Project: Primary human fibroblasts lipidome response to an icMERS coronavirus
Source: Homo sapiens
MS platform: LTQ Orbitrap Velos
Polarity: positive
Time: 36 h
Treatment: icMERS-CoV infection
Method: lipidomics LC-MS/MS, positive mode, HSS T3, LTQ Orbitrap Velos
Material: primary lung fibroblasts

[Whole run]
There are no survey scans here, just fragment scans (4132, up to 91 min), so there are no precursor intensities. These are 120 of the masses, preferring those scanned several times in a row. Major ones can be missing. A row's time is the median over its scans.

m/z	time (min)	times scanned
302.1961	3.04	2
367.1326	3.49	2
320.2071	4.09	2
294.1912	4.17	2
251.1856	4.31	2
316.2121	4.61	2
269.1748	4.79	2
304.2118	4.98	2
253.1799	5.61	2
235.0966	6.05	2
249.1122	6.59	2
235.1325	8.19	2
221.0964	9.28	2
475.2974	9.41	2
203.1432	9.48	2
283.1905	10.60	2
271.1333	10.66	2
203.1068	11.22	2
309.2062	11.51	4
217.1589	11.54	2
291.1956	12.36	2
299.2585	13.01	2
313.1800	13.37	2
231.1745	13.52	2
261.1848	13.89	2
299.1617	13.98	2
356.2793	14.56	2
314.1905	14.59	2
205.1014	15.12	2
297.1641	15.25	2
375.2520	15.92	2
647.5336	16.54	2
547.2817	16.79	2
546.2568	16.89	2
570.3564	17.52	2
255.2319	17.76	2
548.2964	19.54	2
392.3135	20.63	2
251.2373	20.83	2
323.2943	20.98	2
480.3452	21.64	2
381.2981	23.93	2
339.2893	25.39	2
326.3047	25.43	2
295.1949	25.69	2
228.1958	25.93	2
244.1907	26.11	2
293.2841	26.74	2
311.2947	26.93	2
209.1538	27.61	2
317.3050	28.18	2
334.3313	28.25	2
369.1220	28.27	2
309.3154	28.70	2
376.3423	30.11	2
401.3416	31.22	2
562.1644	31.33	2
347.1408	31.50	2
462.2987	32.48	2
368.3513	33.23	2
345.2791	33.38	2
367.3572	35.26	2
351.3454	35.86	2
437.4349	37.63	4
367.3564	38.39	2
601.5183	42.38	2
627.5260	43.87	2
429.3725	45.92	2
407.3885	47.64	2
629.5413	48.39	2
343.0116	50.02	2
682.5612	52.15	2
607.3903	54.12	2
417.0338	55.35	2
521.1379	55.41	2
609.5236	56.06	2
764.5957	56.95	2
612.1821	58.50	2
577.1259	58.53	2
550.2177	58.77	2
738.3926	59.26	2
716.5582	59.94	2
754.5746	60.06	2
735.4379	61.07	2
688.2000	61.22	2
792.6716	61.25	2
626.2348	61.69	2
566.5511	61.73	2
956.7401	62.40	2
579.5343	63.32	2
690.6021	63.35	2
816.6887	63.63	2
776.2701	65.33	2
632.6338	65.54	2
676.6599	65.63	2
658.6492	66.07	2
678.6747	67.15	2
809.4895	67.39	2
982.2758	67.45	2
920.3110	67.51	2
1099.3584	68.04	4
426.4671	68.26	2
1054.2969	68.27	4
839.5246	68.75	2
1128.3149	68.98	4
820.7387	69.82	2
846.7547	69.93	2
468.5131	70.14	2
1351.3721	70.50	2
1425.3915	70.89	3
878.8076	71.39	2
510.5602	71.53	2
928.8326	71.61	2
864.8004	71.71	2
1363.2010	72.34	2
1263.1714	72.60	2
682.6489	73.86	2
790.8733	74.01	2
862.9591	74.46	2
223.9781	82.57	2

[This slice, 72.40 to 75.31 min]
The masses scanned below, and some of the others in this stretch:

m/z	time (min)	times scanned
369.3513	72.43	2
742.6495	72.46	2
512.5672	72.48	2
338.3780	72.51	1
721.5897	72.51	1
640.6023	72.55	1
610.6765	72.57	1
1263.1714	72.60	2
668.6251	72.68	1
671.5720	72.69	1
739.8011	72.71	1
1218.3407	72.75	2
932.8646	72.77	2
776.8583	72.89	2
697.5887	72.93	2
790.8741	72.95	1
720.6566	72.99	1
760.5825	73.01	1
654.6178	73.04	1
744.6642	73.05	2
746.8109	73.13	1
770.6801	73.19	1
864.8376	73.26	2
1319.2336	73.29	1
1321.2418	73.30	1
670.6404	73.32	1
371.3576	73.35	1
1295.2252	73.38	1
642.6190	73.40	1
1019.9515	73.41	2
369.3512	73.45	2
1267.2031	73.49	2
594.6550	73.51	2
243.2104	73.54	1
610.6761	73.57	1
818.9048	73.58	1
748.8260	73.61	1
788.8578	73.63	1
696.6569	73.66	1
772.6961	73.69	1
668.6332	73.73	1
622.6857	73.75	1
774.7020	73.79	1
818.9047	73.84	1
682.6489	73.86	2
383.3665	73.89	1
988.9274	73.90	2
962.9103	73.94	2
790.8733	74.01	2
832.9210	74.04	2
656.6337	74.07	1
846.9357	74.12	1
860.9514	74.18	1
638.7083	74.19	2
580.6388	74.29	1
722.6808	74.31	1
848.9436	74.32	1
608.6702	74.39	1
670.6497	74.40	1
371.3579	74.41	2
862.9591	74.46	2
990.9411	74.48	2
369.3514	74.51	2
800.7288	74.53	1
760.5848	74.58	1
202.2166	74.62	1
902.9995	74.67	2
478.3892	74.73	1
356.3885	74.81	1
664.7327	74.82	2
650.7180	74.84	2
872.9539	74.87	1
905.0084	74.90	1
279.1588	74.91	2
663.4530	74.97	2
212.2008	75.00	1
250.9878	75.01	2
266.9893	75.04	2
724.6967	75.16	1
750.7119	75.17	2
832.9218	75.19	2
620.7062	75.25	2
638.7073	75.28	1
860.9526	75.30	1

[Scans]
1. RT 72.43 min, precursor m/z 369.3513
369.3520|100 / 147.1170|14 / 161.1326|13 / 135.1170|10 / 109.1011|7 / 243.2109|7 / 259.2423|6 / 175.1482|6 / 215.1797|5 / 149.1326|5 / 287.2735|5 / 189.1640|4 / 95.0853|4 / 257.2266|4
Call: Ion formula C27H45+; adduct and structure open. Confidence 1.00. Class: Steroids and steroid derivatives.
Peak formulas, by exact mass:
  95.0853 C7H11+
  109.1011 C8H13+
  135.1170 C10H15+
  147.1170 C11H15+
  149.1326 C11H17+
  161.1326 C12H17+
  175.1482 C13H19+
  189.1640 C14H21+
  215.1797 C16H23+
  243.2109 C18H27+
  257.2266 C19H29+
  259.2423 C19H31+
  287.2735 C21H35+
  369.3520 C27H45+ (precursor)

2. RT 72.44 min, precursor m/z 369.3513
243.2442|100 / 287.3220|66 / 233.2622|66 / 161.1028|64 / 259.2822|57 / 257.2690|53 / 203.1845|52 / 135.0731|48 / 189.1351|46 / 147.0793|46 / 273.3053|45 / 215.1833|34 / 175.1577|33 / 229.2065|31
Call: Ion formula C27H45+; adduct and structure open. A better scan would help confirm this. Much of the strong signal is not assigned to this ion.

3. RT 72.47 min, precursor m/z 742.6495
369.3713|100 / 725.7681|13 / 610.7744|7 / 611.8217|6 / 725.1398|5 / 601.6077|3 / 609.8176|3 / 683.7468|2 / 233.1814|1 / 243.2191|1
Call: Likely the lipid CE 24:6 (C51H80O2, [M+NH4]+). A better scan would help confirm this. Confidence 0.73.
Peak formulas, by exact mass:
  369.3713 C24H49O2+

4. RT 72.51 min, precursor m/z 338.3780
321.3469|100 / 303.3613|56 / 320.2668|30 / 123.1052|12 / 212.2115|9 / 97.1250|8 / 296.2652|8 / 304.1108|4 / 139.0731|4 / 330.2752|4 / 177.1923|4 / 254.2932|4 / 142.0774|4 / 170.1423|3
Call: Ion formula probably C23H48N+. A better scan would help confirm this.

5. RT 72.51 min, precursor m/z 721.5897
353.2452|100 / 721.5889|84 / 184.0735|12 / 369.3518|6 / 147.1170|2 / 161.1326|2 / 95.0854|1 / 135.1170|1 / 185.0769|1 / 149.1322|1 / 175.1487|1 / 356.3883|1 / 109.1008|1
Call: Tentatively the lipid CE 22:5 (C49H78O2, [M+Na]+). Confidence 0.66.
Peak formulas, by exact mass:
  353.2452 C22H34NaO2+
  369.3518 C27H45+
  721.5889 C49H78NaO2+ (precursor)

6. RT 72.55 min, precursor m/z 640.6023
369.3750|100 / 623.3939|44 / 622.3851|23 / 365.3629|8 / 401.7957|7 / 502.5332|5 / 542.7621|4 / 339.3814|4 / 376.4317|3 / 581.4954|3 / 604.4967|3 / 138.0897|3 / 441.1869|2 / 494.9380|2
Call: Ion formula probably C43H78NO2+. A better scan would help confirm this.

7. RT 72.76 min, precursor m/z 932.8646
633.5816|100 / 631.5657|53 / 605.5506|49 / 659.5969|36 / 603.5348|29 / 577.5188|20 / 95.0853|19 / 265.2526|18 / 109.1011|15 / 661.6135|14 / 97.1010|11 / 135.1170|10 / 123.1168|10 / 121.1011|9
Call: triacylglycerol; TG 56:2; C59H110O6; [M+NH4]+.
Peak formulas, by exact mass:
  95.0853 C7H11+
  97.1010 C7H13+
  109.1011 C8H13+
  121.1011 C9H13+
  123.1168 C9H15+
  135.1170 C10H15+
  265.2526 C18H33O+
  577.5188 C37H69O4+
  603.5348 C39H71O4+
  605.5506 C39H73O4+
  631.5657 C41H75O4+
  633.5816 C41H77O4+
  659.5969 C43H79O4+
  661.6135 C43H81O4+

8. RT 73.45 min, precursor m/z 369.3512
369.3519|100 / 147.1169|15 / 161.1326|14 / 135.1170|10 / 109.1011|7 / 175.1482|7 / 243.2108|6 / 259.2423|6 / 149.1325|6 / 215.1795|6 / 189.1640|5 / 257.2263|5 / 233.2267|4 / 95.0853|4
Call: Ion formula C27H45+; adduct and structure open. Confidence 1.00. Class: Steroids and steroid derivatives.
Peak formulas, by exact mass:
  95.0853 C7H11+
  109.1011 C8H13+
  135.1170 C10H15+
  147.1169 C11H15+
  149.1325 C11H17+
  161.1326 C12H17+
  175.1482 C13H19+
  189.1640 C14H21+
  215.1795 C16H23+
  233.2267 C17H29+
  243.2108 C18H27+
  257.2263 C19H29+
  259.2423 C19H31+
  369.3519 C27H45+ (precursor)

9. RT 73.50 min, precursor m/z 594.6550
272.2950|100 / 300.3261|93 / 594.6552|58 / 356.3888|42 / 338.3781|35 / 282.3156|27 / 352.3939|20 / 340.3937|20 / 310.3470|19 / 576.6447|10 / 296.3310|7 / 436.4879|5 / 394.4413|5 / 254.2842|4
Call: Ion formula C40H84NO+; adduct and structure open. Confidence 0.97. Class: Organonitrogen compounds.
Peak formulas, by exact mass:
  254.2842 C17H36N+
  272.2950 C17H38NO+
  282.3156 C19H40N+
  296.3310 C20H42N+
  300.3261 C19H42NO+
  310.3470 C21H44N+
  338.3781 C23H48N+
  340.3937 C23H50N+
  352.3939 C24H50N+
  356.3888 C23H50NO+
  394.4413 C27H56N+
  436.4879 C30H62N+
  576.6447 C40H82N+
  594.6552 C40H84NO+ (precursor)

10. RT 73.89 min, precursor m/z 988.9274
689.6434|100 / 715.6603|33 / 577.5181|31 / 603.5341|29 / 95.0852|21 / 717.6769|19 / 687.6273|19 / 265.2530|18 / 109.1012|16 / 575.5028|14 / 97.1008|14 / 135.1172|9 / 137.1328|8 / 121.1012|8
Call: [M+NH4]+ of TG 60:2, C63H118O6 (rule-based lipid annotation).
Peak formulas, by exact mass:
  95.0852 C7H11+
  97.1008 C7H13+
  109.1012 C8H13+
  121.1012 C9H13+
  135.1172 C10H15+
  137.1328 C10H17+
  265.2530 C18H33O+
  575.5028 C37H67O4+
  577.5181 C37H69O4+
  603.5341 C39H71O4+
  687.6273 C45H83O4+
  689.6434 C45H85O4+
  715.6603 C47H87O4+
  717.6769 C47H89O4+

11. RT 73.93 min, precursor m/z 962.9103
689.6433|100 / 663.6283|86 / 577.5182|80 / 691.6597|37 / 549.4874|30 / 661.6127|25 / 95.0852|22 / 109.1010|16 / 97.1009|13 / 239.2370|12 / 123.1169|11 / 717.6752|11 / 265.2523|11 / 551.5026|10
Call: [M+NH4]+ of TG 58:1, C61H116O6 (rule-based lipid annotation).
Peak formulas, by exact mass:
  95.0852 C7H11+
  97.1009 C7H13+
  109.1010 C8H13+
  123.1169 C9H15+
  239.2370 C16H31O+
  265.2523 C18H33O+
  549.4874 C35H65O4+
  551.5026 C35H67O4+
  577.5182 C37H69O4+
  661.6127 C43H81O4+
  663.6283 C43H83O4+
  689.6433 C45H85O4+
  691.6597 C45H87O4+
  717.6752 C47H89O4+

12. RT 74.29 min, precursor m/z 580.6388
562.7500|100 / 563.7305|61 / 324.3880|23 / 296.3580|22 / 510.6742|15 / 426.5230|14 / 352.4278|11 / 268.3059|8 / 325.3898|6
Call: Likely inorganic or metal-containing ion. Confidence 0.80.

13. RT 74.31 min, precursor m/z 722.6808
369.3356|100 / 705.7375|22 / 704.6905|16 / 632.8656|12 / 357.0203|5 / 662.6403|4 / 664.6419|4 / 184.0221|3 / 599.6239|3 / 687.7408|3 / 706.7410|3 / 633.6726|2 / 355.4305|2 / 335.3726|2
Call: Ion formula probably C49H88NO2+. A better scan would help confirm this.

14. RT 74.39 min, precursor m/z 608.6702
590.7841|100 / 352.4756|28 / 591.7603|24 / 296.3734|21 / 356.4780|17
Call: Ion formula probably C41H86NO+. A better scan would help confirm this.

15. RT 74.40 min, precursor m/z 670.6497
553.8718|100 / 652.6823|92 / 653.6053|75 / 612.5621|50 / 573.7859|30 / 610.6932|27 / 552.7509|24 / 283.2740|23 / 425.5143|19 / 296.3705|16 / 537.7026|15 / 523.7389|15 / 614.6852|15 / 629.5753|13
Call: Ion formula C45H84NO2+; adduct and structure open. A better scan would help confirm this.

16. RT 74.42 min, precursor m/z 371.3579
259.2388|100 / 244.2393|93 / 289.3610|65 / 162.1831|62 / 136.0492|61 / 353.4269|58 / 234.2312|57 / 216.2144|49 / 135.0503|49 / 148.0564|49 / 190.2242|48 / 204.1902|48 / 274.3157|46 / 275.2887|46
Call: Ion formula probably C27H45+. What was isolated is the M+2 isotope of that ion.

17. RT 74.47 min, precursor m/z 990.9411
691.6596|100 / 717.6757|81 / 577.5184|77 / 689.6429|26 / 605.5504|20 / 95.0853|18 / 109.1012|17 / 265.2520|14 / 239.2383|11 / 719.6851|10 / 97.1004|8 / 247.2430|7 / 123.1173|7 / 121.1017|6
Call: Lipid: TG 60:1 (C63H120O6, [M+NH4]+).
Peak formulas, by exact mass:
  95.0853 C7H11+
  97.1004 C7H13+
  109.1012 C8H13+
  121.1017 C9H13+
  123.1173 C9H15+
  247.2430 C18H31+
  265.2520 C18H33O+
  577.5184 C37H69O4+
  605.5504 C39H73O4+
  689.6429 C45H85O4+
  691.6596 C45H87O4+
  717.6757 C47H89O4+

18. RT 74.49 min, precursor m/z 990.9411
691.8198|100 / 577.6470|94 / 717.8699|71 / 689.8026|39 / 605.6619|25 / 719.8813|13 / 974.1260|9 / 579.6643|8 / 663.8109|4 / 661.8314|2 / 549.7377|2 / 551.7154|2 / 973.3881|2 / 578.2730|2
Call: Ion formula probably C63H124NO6+.

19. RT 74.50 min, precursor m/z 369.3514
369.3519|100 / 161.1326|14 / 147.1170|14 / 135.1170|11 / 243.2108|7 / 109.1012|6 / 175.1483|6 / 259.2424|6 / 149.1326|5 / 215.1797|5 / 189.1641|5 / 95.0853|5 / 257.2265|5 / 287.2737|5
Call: Ion formula C27H45+; adduct and structure open. Confidence 1.00. Class: Steroids and steroid derivatives.
Peak formulas, by exact mass:
  95.0853 C7H11+
  109.1012 C8H13+
  135.1170 C10H15+
  147.1170 C11H15+
  149.1326 C11H17+
  161.1326 C12H17+
  175.1483 C13H19+
  189.1641 C14H21+
  215.1797 C16H23+
  243.2108 C18H27+
  257.2265 C19H29+
  259.2424 C19H31+
  287.2737 C21H35+
  369.3519 C27H45+ (precursor)

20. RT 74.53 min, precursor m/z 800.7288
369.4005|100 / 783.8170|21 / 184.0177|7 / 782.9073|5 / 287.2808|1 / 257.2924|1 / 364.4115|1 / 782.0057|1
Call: Ion formula probably C55H94NO2+. A better scan would help confirm this. Much of the strong signal is not assigned to this ion.

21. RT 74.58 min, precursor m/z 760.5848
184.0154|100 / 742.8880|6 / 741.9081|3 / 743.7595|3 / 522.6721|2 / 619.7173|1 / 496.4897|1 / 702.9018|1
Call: Likely the lipid PC 34:1 (C42H82NO8P, [M+H]+). Confidence 0.82.
Peak formulas, by exact mass:
  184.0154 C7H7NO3P+

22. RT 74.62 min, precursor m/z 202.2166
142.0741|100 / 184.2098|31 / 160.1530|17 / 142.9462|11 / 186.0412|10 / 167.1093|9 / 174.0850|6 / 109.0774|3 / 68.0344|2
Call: Ion formula probably C12H28NO+. Much of the strong signal is not assigned to this ion.

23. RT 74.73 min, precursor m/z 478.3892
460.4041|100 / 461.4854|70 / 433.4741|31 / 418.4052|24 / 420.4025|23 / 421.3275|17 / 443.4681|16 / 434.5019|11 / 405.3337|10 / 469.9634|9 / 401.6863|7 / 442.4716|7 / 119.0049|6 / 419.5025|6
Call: Ion formula probably C29H52NO4+. A better scan would help confirm this. Much of the strong signal is not assigned to this ion.

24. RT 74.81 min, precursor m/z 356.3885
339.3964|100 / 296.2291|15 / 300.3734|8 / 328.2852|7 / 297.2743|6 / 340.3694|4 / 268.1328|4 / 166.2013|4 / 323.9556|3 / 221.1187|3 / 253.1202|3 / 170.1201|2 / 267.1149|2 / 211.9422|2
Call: Ion formula probably C23H50NO+. A better scan would help confirm this. Much of the strong signal is not assigned to this ion.

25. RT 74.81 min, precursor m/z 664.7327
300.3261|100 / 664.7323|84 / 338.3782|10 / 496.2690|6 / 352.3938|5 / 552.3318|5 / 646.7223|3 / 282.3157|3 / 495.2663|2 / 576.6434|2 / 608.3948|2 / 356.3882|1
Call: Likely inorganic or metal-containing ion. A better scan would help confirm this. Confidence 0.78.

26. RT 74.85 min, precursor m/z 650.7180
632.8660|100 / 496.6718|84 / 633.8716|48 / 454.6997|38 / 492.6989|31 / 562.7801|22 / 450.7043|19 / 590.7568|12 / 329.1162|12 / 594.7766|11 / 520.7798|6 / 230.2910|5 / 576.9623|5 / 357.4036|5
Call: Likely inorganic or metal-containing ion. Confidence 0.65.

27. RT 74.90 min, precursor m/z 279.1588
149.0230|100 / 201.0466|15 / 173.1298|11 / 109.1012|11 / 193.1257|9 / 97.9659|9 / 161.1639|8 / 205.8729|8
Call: Likely formula C16H22O4 ([M+H]+, ion C16H23O4+). Confidence 0.96. Class: Benzene and substituted derivatives.
Peak formulas, by exact mass:
  109.1012 C8H13+
  149.0230 C8H5O3+
Candidates for C16H22O4 [M+H]+, with the chance of each:
  Dibutyl phthalate, CCCCOC(=O)c1ccccc1C(=O)OCCCC 35%
  Diisobutyl phthalate, CC(C)COC(=O)c1ccccc1C(=O)OCC(C)C 5%
  Octyl hydrogen phthalate, CCCCCCCCOC(=O)c1ccccc1C(=O)O 5%
  none of these 55%

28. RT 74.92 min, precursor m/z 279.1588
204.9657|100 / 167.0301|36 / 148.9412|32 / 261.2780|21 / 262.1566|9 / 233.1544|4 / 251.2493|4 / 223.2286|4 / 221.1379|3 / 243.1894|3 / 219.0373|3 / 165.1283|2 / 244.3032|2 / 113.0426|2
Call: Ion formula C16H23O4+; adduct and structure open. A better scan would help confirm this. Much of the strong signal is not assigned to this ion.

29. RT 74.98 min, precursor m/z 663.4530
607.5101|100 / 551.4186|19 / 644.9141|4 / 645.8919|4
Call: Ion formula C42H64O4P+; adduct and structure open. A better scan would help confirm this. Much of the strong signal is not assigned to this ion.

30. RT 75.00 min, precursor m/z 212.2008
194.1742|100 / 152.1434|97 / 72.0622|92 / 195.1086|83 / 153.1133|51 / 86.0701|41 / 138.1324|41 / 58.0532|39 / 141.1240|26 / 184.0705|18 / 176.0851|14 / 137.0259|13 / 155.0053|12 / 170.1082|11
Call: Ion formula probably C13H26NO+. Much of the strong signal is not assigned to this ion.

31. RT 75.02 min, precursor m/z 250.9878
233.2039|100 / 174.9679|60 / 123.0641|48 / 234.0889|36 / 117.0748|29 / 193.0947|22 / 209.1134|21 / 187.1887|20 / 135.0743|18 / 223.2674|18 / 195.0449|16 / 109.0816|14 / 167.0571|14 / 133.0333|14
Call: Likely inorganic or metal-containing ion. A better scan would help confirm this. Confidence 0.78.

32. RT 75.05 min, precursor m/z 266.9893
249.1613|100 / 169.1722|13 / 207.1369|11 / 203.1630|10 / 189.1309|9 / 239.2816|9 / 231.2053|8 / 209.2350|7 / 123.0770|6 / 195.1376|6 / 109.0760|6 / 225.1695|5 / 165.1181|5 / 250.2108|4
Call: Likely inorganic or metal-containing ion. A better scan would help confirm this. Confidence 0.78.

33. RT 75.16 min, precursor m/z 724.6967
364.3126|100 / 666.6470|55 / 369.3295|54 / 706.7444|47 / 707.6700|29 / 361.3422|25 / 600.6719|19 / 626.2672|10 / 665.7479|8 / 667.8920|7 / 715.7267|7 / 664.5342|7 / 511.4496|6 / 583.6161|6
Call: Tentatively the lipid CE 22:1 (C49H86O2, [M+NH4]+).

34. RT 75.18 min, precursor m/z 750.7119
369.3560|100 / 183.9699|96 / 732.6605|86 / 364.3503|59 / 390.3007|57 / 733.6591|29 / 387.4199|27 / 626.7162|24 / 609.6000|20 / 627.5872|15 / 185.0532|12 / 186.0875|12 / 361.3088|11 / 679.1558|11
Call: Ion formula probably C51H92NO2+. Much of the strong signal is not assigned to this ion.

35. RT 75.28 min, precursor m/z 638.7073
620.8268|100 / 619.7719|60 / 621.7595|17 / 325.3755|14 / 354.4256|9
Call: Likely inorganic or metal-containing ion. Confidence 0.65.

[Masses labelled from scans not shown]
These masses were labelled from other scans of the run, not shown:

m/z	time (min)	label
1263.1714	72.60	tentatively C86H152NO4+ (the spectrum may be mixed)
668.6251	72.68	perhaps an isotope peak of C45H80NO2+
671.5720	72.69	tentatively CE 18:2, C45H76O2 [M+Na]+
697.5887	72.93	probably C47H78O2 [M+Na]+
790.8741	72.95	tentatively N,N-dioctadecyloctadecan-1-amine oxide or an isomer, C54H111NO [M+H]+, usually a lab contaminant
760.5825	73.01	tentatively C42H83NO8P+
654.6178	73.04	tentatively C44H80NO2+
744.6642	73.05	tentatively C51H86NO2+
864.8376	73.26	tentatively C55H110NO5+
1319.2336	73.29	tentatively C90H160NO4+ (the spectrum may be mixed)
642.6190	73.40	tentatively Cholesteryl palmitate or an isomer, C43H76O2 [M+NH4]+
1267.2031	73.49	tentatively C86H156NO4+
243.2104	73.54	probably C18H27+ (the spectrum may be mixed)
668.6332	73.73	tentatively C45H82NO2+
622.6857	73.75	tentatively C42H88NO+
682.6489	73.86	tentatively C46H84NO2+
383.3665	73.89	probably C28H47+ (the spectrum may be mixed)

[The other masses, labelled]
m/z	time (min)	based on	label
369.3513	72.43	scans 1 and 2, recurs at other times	C27H45+ (perhaps background, or a peak's tail)
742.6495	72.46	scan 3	likely CE 24:6, C51H80O2 [M+NH4]+
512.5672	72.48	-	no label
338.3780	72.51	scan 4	tentatively C23H48N+
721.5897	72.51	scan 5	tentatively CE 22:5, C49H78O2 [M+Na]+
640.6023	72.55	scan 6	tentatively C43H78NO2+
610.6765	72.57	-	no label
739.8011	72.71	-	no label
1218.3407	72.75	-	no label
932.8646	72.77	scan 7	TG 56:2, C59H110O6 [M+NH4]+
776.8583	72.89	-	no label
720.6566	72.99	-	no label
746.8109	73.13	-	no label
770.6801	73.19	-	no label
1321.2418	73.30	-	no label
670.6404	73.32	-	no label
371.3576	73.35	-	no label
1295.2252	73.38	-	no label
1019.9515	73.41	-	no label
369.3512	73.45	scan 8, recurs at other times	C27H45+ (perhaps background, or a peak's tail)
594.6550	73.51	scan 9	C40H84NO+
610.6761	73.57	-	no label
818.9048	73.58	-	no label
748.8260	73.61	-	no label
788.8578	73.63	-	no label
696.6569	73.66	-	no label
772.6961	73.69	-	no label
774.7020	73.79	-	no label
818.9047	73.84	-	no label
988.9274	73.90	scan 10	TG 60:2, C63H118O6 [M+NH4]+
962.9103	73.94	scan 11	TG 58:1, C61H116O6 [M+NH4]+
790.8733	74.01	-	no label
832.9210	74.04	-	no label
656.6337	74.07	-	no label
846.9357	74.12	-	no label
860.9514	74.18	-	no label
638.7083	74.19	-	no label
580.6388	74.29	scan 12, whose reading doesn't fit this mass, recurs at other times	no label (perhaps background, or a peak's tail)
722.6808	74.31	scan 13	tentatively C49H88NO2+
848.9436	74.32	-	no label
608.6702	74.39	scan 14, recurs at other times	tentatively C41H86NO+ (perhaps background, or a peak's tail)
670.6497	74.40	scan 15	probably C45H84NO2+
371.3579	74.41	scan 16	perhaps an isotope peak of C27H45+
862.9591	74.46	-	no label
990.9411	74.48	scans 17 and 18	TG 60:1, C63H120O6 [M+NH4]+
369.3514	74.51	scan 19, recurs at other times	C27H45+ (perhaps background, or a peak's tail)
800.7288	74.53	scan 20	tentatively C55H94NO2+ (the spectrum may be mixed)
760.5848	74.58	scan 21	likely PC 34:1, C42H82NO8P [M+H]+
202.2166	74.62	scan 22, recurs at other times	tentatively C12H28NO+ (the spectrum may be mixed) (perhaps background, or a peak's tail)
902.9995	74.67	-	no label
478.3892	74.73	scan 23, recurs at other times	tentatively C29H52NO4+ (the spectrum may be mixed) (perhaps background, or a peak's tail)
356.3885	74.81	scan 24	tentatively C23H50NO+ (the spectrum may be mixed)
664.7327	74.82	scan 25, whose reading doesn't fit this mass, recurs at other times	no label (perhaps background, or a peak's tail)
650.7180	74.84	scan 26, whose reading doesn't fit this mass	no label
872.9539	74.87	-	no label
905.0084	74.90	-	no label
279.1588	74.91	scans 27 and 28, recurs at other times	probably C16H22O4 [M+H]+ (perhaps background, or a peak's tail)
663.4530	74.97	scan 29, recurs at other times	probably C42H64O4P+ (the spectrum may be mixed) (perhaps background, or a peak's tail)
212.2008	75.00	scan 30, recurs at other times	tentatively C13H26NO+ (the spectrum may be mixed) (perhaps background, or a peak's tail)
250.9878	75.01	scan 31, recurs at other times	probably an inorganic or metal-containing ion (perhaps background, or a peak's tail)
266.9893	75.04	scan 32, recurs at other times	probably an inorganic or metal-containing ion (perhaps background, or a peak's tail)
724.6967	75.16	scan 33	tentatively CE 22:1, C49H86O2 [M+NH4]+
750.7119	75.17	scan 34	tentatively C51H92NO2+ (the spectrum may be mixed)
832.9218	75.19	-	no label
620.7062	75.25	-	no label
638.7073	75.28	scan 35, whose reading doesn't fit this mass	no label
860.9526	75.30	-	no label